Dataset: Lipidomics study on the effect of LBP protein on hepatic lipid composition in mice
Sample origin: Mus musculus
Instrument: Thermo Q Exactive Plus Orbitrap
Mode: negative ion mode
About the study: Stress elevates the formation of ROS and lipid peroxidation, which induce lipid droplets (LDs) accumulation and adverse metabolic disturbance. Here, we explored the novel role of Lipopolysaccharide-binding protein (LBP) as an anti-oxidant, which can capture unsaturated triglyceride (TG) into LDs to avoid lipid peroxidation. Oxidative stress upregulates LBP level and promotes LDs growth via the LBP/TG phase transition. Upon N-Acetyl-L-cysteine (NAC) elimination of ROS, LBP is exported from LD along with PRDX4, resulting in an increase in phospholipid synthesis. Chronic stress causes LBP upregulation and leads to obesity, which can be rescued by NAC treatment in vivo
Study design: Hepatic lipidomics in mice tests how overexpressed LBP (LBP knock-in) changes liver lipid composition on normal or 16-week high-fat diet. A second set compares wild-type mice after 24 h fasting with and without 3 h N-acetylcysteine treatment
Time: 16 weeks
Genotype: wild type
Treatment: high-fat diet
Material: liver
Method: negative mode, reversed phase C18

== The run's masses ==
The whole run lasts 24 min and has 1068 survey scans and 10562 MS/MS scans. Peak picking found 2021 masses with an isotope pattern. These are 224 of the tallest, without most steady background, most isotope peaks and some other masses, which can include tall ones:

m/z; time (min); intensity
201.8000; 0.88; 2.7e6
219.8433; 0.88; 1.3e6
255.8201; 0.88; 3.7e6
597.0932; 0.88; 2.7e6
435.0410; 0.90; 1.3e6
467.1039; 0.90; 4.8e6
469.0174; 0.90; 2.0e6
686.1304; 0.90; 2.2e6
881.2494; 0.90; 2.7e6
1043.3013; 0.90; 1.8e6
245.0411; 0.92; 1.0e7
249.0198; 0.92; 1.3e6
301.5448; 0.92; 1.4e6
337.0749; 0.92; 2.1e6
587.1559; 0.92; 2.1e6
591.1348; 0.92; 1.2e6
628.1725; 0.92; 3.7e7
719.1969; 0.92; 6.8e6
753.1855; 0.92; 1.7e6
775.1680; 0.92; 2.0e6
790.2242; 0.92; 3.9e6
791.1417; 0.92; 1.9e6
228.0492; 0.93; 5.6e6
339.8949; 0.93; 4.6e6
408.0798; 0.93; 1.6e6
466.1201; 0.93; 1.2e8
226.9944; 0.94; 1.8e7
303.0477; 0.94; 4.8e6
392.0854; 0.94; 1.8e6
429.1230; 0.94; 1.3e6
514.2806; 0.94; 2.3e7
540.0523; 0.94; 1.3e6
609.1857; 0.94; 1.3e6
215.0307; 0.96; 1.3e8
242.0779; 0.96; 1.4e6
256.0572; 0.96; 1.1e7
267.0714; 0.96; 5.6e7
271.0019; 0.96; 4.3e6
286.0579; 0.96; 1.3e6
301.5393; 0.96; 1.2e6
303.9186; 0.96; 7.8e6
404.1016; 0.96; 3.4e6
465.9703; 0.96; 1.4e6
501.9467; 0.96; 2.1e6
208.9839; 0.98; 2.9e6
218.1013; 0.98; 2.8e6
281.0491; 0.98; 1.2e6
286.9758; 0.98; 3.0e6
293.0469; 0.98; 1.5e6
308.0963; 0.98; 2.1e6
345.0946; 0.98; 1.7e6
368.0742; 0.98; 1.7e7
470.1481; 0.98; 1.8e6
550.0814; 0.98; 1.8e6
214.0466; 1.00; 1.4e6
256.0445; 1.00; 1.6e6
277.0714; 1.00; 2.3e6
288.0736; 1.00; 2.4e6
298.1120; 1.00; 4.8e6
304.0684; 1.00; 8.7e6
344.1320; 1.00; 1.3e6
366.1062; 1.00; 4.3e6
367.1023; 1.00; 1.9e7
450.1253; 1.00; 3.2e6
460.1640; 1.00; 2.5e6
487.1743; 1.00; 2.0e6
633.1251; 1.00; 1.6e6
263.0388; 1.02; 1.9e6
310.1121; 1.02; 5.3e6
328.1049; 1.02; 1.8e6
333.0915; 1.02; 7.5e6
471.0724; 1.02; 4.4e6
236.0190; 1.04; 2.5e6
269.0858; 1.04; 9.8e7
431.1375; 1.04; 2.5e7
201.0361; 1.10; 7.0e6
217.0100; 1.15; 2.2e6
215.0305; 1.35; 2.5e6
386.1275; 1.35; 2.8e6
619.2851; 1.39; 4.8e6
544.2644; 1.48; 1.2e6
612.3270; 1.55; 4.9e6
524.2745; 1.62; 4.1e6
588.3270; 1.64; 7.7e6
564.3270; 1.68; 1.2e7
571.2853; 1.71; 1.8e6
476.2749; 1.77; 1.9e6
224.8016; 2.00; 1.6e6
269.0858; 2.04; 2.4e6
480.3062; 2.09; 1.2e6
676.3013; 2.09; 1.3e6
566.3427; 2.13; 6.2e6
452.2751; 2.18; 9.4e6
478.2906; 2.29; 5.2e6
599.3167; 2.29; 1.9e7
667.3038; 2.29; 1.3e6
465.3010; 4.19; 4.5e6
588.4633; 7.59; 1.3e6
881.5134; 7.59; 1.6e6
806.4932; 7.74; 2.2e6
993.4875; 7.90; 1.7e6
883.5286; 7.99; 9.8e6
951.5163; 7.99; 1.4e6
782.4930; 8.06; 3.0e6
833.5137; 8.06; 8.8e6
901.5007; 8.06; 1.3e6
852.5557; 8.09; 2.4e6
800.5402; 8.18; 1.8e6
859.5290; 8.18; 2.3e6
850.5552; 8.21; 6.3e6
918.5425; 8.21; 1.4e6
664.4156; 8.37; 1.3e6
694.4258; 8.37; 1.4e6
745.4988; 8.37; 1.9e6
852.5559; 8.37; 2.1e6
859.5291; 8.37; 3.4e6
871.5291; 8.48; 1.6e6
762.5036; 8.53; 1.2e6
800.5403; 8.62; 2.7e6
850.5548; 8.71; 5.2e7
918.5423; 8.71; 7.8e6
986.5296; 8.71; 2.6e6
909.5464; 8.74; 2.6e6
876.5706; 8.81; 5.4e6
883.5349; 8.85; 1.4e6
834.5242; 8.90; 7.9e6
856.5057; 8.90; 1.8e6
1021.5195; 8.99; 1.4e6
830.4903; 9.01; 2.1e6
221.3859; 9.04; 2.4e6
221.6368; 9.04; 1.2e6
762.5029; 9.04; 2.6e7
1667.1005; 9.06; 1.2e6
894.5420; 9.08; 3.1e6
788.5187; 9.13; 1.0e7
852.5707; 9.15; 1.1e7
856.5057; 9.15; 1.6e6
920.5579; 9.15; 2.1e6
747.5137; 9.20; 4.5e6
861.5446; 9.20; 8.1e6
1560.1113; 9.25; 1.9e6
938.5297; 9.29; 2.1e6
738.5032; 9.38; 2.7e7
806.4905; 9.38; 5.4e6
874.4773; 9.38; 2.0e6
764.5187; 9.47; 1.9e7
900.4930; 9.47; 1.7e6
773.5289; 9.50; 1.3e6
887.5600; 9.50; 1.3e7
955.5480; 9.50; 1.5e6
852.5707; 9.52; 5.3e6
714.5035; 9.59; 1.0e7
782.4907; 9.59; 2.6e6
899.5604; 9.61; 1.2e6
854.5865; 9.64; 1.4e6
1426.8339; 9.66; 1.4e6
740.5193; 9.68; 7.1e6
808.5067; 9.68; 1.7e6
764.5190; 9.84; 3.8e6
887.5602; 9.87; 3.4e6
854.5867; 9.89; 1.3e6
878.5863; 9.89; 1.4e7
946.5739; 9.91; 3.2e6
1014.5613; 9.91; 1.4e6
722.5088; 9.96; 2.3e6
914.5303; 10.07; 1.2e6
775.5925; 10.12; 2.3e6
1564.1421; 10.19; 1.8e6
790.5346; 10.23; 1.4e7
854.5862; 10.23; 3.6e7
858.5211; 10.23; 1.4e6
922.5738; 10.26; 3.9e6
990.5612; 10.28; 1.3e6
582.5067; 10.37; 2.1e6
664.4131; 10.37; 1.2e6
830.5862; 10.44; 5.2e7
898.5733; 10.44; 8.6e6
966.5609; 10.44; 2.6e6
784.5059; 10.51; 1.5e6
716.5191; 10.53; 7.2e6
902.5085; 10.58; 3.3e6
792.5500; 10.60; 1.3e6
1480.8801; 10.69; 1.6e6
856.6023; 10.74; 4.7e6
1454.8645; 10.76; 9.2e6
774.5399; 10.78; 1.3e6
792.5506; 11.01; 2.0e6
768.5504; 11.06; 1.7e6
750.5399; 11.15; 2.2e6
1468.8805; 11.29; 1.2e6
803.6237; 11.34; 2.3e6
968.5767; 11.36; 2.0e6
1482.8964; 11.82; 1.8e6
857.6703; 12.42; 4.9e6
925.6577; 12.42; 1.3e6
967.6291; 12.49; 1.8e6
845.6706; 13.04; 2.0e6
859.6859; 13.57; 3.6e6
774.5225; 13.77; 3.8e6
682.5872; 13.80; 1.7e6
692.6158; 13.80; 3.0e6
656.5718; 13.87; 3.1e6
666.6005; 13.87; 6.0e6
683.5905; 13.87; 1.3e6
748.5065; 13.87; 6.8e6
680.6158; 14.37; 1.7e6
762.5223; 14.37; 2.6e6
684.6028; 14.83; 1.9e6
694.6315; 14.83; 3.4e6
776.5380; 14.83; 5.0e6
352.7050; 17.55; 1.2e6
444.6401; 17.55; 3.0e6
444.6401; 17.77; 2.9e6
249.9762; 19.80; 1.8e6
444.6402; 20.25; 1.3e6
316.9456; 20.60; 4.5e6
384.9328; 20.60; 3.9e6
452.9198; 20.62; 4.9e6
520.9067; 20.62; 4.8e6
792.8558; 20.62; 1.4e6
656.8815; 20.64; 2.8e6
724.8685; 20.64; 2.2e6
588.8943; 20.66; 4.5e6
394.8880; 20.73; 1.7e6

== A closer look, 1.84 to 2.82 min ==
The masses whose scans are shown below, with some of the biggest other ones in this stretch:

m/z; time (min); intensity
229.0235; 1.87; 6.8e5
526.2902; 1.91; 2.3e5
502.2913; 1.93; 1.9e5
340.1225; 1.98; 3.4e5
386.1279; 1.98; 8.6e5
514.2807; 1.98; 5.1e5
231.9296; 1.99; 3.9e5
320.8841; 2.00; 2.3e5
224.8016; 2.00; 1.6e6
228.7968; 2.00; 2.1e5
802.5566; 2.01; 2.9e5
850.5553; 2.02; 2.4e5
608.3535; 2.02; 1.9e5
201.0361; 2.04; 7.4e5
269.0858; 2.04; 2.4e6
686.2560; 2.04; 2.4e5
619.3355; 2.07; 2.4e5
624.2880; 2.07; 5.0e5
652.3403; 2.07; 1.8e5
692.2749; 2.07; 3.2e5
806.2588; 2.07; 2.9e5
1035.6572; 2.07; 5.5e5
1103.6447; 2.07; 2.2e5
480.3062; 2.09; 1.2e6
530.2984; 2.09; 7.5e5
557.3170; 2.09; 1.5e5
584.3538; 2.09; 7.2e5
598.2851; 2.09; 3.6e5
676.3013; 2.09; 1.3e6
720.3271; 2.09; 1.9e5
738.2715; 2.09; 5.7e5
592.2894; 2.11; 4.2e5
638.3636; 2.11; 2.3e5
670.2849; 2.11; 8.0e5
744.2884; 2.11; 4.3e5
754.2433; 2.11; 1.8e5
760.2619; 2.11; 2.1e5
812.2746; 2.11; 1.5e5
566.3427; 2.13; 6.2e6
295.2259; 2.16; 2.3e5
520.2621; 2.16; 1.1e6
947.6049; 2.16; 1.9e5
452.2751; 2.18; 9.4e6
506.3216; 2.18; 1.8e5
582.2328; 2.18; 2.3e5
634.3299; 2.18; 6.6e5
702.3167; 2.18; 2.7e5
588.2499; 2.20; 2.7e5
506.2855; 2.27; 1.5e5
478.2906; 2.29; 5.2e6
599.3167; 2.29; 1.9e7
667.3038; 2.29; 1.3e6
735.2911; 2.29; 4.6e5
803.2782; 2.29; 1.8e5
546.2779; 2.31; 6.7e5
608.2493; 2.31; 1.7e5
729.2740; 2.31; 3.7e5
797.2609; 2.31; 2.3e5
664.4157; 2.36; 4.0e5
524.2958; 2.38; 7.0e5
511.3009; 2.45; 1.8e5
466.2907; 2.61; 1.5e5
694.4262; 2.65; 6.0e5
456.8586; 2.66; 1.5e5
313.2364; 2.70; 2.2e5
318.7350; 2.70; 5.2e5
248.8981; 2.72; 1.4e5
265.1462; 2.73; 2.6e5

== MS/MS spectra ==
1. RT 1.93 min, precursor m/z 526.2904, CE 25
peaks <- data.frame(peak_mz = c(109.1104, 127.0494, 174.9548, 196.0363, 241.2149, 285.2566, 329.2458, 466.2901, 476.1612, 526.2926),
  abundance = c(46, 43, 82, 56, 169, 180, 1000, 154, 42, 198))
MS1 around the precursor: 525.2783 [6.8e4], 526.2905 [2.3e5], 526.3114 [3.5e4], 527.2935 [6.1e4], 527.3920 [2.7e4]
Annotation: [M-H]- of LPE 22:5, C27H46NO7P (rule-based lipid annotation). The chain is known only by its carbons and double bonds.
Peaks:
- 526.2926: C27H45NO7P- (precursor)
- 329.2458: C22H33O2-
- 285.2566: C21H33-
- 241.2149: C15H29O2-
- 196.0363: C5H11NO5P-

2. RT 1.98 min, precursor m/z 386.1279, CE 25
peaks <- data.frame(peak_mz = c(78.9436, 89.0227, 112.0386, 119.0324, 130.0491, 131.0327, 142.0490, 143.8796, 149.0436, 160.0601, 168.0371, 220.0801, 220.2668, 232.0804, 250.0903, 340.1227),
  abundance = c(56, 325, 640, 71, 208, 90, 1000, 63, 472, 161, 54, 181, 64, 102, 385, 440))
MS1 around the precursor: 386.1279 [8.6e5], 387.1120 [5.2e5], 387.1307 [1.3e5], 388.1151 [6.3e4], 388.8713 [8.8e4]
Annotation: Best ion formula, uncertain: C13H24NO12-. Estimated probability 0.74.
Peaks:
- 340.1227: C12H22NO10-
- 250.0903: C9H16NO7-
- 232.0804: C9H14NO6-
- 220.0801: C8H14NO6-
- 160.0601: C6H10NO4-
- 149.0436: C5H9O5-
- 142.0490: C6H8NO3-
- 130.0491: C5H8NO3-
- 112.0386: C5H6NO2-
- 89.0227: C3H5O3-

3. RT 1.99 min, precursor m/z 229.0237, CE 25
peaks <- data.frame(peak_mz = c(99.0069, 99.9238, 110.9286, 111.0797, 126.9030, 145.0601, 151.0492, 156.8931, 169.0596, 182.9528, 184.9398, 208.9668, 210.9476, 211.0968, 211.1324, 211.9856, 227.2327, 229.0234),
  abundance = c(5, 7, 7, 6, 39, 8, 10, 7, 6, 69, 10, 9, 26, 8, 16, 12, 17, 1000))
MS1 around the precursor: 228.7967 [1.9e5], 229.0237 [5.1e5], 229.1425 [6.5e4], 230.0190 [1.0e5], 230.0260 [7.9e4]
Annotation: Likely inorganic or metal-containing ion. Estimated probability 0.80.

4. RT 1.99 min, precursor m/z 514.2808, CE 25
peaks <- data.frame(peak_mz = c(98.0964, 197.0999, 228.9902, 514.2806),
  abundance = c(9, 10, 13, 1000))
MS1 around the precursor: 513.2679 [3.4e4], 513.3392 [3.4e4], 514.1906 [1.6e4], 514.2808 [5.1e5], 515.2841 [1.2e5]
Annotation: Best ion formula, uncertain: C26H44NO7S-. This scan alone may not settle the call. Estimated probability 0.87.
Peaks:
- 514.2806: C26H44NO7S- (precursor)
- 197.0999: C11H17OS-
- 98.0964: C6H12N-
Candidates for C26H45NO7S [M-H]-, with the chance of each:
- CC(CCC(=O)NCCS(=O)(=O)O)C1CCC2C3(O)CCC4CC(O)CCC4(C)C3CC(O)C12C 0.09
- taurohyocholic acid, CC(CCC(=O)NCCS(=O)(=O)O)C1CCC2C3C(O)C(O)C4CC(O)CCC4(C)C3CCC12C 0.04
- Taurocholic acid, CC(CCC(=O)NCCS(=O)(=O)O)C1CCC2C3C(O)CC4CC(O)CCC4(C)C3CC(O)C12C 0.04
- not listed 0.83

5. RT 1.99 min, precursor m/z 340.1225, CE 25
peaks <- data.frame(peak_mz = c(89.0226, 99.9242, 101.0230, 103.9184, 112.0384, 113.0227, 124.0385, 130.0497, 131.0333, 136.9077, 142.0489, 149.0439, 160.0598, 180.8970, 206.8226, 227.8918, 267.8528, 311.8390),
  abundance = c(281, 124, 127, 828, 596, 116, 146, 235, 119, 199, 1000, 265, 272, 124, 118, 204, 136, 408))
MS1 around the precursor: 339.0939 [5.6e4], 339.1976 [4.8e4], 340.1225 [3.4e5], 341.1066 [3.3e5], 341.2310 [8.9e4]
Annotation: Elutes with scan 2, which has this ion among its fragments, so it may be a piece formed before the scan. From this scan alone: Best ion formula, uncertain: C12H22NO10-.

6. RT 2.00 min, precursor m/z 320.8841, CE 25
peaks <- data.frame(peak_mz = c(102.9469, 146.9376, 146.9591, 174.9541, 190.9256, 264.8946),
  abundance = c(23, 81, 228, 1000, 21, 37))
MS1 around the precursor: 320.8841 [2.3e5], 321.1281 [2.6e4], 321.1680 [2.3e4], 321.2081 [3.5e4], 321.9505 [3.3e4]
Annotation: Likely inorganic or metal-containing ion. Estimated probability 0.80.

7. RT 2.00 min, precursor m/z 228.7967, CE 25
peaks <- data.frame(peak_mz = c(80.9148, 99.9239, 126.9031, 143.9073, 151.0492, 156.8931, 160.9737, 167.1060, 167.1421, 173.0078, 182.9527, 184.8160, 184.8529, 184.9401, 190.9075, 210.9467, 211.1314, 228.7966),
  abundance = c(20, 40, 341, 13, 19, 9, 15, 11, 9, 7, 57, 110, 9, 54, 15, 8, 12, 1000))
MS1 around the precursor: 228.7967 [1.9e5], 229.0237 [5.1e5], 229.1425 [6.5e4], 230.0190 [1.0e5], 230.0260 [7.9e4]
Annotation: Likely inorganic or metal-containing ion. Estimated probability 0.65. The spectrum may be mixed.

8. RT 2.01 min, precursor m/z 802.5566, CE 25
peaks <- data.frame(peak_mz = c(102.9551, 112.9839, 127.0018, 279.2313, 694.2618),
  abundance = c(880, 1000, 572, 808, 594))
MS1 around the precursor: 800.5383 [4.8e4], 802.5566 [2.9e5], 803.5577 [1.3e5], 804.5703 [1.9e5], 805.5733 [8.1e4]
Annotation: Best ion formula, uncertain: C43H81NO10P-. Much of the strong signal is not assigned to this ion.

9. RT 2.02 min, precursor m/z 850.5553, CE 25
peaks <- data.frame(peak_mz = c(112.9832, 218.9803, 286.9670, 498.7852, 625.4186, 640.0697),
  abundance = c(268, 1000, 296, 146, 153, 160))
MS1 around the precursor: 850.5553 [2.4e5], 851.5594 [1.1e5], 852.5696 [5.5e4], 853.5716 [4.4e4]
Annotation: Best ion formula, uncertain: C47H81NO10P-.

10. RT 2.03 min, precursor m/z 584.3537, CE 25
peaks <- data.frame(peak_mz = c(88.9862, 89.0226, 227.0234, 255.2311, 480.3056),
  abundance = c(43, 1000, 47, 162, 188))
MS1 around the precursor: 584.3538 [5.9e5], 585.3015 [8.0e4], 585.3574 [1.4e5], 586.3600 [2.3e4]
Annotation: Best ion formula, uncertain: C27H55NO10P-. Another ion of the same compound would help confirm this. Much of the strong signal is not assigned to this ion.

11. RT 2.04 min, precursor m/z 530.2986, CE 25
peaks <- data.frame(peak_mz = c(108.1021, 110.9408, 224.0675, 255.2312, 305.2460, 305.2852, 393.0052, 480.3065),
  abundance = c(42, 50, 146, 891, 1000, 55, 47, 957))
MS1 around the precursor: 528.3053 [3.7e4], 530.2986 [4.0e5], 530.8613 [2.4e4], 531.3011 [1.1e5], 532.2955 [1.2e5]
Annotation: Likely the lipid LPC 16:0 (C24H50NO7P, [M+Cl]-). Estimated probability 0.86.
Peaks:
- 255.2312: C16H31O2-

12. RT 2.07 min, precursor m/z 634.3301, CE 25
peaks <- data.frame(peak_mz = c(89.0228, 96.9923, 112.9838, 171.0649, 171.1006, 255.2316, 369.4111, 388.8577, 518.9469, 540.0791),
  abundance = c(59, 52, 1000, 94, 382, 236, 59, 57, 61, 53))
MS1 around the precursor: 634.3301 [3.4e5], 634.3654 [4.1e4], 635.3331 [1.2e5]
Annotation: Best ion formula, uncertain: C30H53NO11P-. Another ion of the same compound would help confirm this. Much of the strong signal is not assigned to this ion.

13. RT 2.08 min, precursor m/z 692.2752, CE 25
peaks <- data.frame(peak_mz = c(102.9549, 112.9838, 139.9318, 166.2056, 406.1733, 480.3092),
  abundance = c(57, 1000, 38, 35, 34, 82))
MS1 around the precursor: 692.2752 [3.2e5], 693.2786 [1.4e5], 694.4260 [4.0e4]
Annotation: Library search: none. Tentative formulas, best first: C41H43FN3O2S2- 0.32.

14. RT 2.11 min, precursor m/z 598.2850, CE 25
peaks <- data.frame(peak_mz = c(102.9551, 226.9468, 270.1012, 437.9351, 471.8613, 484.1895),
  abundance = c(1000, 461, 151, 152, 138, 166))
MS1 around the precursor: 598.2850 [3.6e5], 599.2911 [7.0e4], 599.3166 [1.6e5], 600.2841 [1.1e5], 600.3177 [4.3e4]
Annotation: Ion formula C25H51ClNNaO9P-; adduct and structure open. Another ion of the same compound would help confirm this. Estimated probability 0.91.
Peaks:
- 226.9468: C3H6ClNaO6P-

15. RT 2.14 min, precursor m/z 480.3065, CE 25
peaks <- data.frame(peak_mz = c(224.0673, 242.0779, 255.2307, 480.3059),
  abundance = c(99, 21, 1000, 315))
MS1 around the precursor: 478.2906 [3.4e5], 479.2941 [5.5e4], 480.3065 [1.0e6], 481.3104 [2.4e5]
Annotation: Elutes with scan 10, which has this ion among its fragments, so it may be a piece broken off in the ion source. Going by this scan only: Likely formula C23H48NO7P ([M-H]-, ion C23H47NO7P-). Estimated probability 0.99.
Peaks:
- 480.3059: C23H47NO7P- (precursor)
- 255.2307: C16H31O2-
- 224.0673: C7H15NO5P-

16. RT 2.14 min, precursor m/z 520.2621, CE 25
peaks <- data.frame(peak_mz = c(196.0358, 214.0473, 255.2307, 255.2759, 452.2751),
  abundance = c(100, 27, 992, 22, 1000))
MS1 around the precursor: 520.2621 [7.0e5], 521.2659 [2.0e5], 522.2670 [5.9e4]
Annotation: Tentatively the lipid LPE 16:0 (C21H44NO7P, [M-H+HCOONa]-). Another ion of the same compound would help confirm this. Estimated probability 0.60.
Peaks:
- 452.2751: C21H43NO7P-
- 255.2307: C16H31O2-

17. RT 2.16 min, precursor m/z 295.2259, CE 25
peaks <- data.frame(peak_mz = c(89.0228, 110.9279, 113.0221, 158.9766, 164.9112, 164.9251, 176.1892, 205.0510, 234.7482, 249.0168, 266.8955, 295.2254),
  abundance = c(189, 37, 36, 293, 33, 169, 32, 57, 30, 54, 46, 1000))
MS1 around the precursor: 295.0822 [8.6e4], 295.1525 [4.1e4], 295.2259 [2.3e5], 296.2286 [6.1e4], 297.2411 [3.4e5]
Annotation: Ion formula C18H31O3-; adduct and structure open. This scan alone may not settle the call.

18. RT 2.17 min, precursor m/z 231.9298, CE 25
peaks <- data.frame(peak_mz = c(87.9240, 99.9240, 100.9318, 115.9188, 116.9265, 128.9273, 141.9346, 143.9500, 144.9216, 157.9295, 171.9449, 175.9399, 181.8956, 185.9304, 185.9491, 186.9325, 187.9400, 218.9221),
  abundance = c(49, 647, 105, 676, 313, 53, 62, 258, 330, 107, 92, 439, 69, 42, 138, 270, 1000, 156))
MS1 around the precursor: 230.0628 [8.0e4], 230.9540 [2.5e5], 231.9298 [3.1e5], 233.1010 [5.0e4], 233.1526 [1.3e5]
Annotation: Likely inorganic or metal-containing ion. Estimated probability 0.80.

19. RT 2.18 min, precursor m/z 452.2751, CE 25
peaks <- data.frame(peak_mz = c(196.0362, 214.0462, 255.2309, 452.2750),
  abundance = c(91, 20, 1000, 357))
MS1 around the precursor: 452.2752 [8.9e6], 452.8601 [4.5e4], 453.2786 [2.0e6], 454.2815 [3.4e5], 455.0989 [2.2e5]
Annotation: Appears at about the same time as scan 16, and together they fit one molecule, C21H44NO7P, as [M-H+HCOONa]- there and [M-H]- here. Likely the lipid LPE 16:0 (C21H44NO7P, [M-H]-). Estimated probability 0.78.
Peaks:
- 452.2750: C21H43NO7P- (precursor)
- 255.2309: C16H31O2-
- 196.0362: C5H11NO5P-

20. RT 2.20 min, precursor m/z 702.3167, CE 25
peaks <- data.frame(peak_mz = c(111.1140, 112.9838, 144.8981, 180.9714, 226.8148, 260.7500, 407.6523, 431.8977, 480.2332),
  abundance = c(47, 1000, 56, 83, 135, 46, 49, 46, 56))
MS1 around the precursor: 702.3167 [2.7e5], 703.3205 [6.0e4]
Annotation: Best ion formula, uncertain: C31H52F3NO11P-. Another ion of the same compound would help confirm this. Estimated probability 0.77.
Peaks:
- 180.9714: CH4F2O6P-

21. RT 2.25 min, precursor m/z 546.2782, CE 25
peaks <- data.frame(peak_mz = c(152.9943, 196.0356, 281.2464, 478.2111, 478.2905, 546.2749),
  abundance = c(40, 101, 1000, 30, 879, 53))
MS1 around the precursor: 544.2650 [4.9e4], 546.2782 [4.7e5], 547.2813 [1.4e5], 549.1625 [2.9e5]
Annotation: Ion formula C24H46NNaO9P-; adduct and structure open. Estimated probability 0.98. Likely class: Glycerophospholipids. Another ion of the same compound would help confirm this.
Peaks:
- 546.2749: C24H46NNaO9P- (precursor)
- 478.2905: C23H45NO7P-
- 281.2464: C18H33O2-

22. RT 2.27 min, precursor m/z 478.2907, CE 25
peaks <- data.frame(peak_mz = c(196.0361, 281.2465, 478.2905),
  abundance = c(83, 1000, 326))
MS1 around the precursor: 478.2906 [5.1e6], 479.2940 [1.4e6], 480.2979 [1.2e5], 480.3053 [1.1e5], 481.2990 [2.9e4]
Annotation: Tentatively the lipid LPE 18:1 (C23H46NO7P, [M-H]-). Estimated probability 0.56.
Peaks:
- 478.2905: C23H45NO7P- (precursor)
- 281.2465: C18H33O2-
- 196.0361: C5H11NO5P-

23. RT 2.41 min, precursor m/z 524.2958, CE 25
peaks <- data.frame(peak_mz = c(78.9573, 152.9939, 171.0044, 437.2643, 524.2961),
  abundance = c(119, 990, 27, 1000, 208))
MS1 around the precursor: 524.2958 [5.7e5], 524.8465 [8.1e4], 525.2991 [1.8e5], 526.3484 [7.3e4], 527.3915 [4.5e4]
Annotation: Ion formula C24H47NO9P-; adduct and structure open. Estimated probability 1.00. Likely class: Glycerophospholipids.
Peaks:
- 524.2961: C24H47NO9P- (precursor)
- 437.2643: C21H42O7P-
- 152.9939: C3H6O5P-

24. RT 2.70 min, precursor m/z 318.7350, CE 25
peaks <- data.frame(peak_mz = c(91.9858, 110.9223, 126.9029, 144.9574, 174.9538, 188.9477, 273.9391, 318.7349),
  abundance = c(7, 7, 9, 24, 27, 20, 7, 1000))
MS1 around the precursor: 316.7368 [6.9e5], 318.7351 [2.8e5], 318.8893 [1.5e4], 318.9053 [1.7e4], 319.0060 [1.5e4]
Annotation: Likely inorganic or metal-containing ion. Estimated probability 0.80.

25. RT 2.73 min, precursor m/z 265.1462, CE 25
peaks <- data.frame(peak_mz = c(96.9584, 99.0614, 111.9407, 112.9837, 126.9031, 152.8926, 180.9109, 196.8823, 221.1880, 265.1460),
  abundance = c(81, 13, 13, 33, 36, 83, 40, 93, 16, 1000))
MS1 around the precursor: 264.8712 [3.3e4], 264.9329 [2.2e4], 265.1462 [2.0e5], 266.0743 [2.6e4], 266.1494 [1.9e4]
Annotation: Likely inorganic or metal-containing ion. Estimated probability 0.80.

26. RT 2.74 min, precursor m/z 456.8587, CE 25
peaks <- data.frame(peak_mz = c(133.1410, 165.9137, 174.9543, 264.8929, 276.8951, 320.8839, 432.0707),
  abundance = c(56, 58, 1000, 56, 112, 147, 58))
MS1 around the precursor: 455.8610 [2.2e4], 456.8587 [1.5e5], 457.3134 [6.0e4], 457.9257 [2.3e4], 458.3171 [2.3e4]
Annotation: Likely inorganic or metal-containing ion. Estimated probability 0.80.

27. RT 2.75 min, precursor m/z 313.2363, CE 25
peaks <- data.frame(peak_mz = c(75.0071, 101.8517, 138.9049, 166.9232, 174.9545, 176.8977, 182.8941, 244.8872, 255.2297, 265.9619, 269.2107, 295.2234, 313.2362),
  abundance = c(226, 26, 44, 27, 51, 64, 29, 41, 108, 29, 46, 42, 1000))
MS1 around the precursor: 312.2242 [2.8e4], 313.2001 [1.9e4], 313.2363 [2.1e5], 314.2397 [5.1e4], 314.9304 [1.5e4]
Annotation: Best ion formula, uncertain: C18H33O4-.

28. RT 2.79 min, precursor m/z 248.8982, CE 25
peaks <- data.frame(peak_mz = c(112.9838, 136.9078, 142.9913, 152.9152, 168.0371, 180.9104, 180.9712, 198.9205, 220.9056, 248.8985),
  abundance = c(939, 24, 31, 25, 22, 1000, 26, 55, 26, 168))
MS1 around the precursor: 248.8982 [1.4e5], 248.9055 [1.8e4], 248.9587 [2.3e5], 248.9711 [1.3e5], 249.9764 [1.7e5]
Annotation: Likely inorganic or metal-containing ion. Estimated probability 0.80. The spectrum may be mixed.

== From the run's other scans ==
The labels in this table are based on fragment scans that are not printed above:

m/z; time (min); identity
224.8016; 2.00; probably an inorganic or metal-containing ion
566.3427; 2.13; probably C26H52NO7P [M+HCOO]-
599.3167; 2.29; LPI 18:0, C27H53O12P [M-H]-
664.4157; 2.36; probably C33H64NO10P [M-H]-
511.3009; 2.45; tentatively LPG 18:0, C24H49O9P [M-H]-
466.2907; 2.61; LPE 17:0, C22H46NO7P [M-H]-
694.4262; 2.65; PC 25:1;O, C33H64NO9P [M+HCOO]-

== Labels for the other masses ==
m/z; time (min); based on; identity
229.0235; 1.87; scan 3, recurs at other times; probably an inorganic or metal-containing ion (perhaps background, or a peak's tail)
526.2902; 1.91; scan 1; LPE 22:5, C27H46NO7P [M-H]-
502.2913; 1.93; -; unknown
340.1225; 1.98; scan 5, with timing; C12H22NO10-, probably an in-source fragment of the molecule that gives 386.1279 (tentatively C13H24NO12-)
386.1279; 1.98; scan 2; tentatively C13H24NO12-
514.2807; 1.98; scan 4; tentatively C26H44NO7S-
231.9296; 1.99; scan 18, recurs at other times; probably an inorganic or metal-containing ion (perhaps background, or a peak's tail)
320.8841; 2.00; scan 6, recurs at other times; probably an inorganic or metal-containing ion (perhaps background, or a peak's tail)
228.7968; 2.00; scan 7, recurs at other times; probably an inorganic or metal-containing ion (perhaps background, or a peak's tail)
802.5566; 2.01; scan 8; tentatively C43H81NO10P- (the spectrum may be mixed)
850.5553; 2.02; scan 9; tentatively C47H81NO10P-
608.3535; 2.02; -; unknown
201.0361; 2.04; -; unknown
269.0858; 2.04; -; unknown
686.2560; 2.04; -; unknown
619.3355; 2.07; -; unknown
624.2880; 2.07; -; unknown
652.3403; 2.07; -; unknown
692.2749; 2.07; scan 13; unknown
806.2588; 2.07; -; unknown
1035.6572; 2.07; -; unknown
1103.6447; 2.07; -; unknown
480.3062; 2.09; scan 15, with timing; C23H47NO7P-, probably an in-source fragment of the molecule that gives 584.3538 (tentatively C27H55NO10P-)
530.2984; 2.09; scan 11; likely LPC 16:0, C24H50NO7P [M+Cl]-
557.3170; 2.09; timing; probably [M+NO3]- of the molecule that gives 530.2984 (likely LPC 16:0)
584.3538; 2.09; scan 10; tentatively C27H55NO10P- (the spectrum may be mixed)
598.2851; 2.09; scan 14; probably C25H51ClNNaO9P-
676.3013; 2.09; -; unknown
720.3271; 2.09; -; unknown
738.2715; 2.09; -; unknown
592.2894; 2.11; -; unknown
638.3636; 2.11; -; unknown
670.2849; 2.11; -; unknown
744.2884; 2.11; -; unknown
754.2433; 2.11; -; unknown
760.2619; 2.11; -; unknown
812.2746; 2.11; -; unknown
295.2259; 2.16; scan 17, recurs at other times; probably C18H31O3- (perhaps background, or a peak's tail)
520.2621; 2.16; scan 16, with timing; probably [M-H+HCOONa]- of the molecule that gives 452.2751 (likely LPE 16:0)
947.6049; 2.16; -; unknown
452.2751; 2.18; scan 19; likely LPE 16:0, C21H44NO7P [M-H]-
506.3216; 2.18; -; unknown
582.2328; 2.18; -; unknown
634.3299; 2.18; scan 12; tentatively C30H53NO11P- (the spectrum may be mixed)
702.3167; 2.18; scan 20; tentatively C31H52F3NO11P-
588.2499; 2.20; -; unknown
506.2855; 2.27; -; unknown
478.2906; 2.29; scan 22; tentatively LPE 18:1, C23H46NO7P [M-H]-
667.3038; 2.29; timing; probably [M-H+HCOONa]- of the molecule that gives 599.3167 (LPI 18:0)
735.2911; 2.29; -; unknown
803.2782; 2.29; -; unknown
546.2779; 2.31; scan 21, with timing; probably [M-H+HCOONa]- of the molecule that gives 478.2906 (tentatively LPE 18:1)
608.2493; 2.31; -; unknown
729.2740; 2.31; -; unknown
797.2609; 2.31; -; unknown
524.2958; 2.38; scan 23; C24H47NO9P-
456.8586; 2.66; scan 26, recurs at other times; probably an inorganic or metal-containing ion (perhaps background, or a peak's tail)
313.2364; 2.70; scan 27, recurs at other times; tentatively C18H33O4- (perhaps background, or a peak's tail)
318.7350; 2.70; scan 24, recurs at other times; probably an inorganic or metal-containing ion (perhaps background, or a peak's tail)
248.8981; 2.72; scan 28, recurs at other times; probably an inorganic or metal-containing ion (perhaps background, or a peak's tail)
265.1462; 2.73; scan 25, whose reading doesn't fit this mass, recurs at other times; unknown (perhaps background, or a peak's tail)

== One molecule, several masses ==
- At 2.09 min, 2 masses probably come from one molecule, likely LPC 16:0 (C24H50NO7P): 530.2984 [M+Cl]- and 557.3170 [M+NO3]-.
- At 2.18 min, 2 masses probably come from one molecule, likely LPE 16:0 (C21H44NO7P): 452.2751 [M-H]- and 520.2621 [M-H+HCOONa]-.
- At 2.29 min, 2 masses probably come from one molecule, LPI 18:0 (C27H53O12P): 599.3167 [M-H]- and 667.3038 [M-H+HCOONa]-.
- At 2.29 min, 2 masses probably come from one molecule, tentatively LPE 18:1 (C23H46NO7P): 478.2906 [M-H]- and 546.2779 [M-H+HCOONa]-.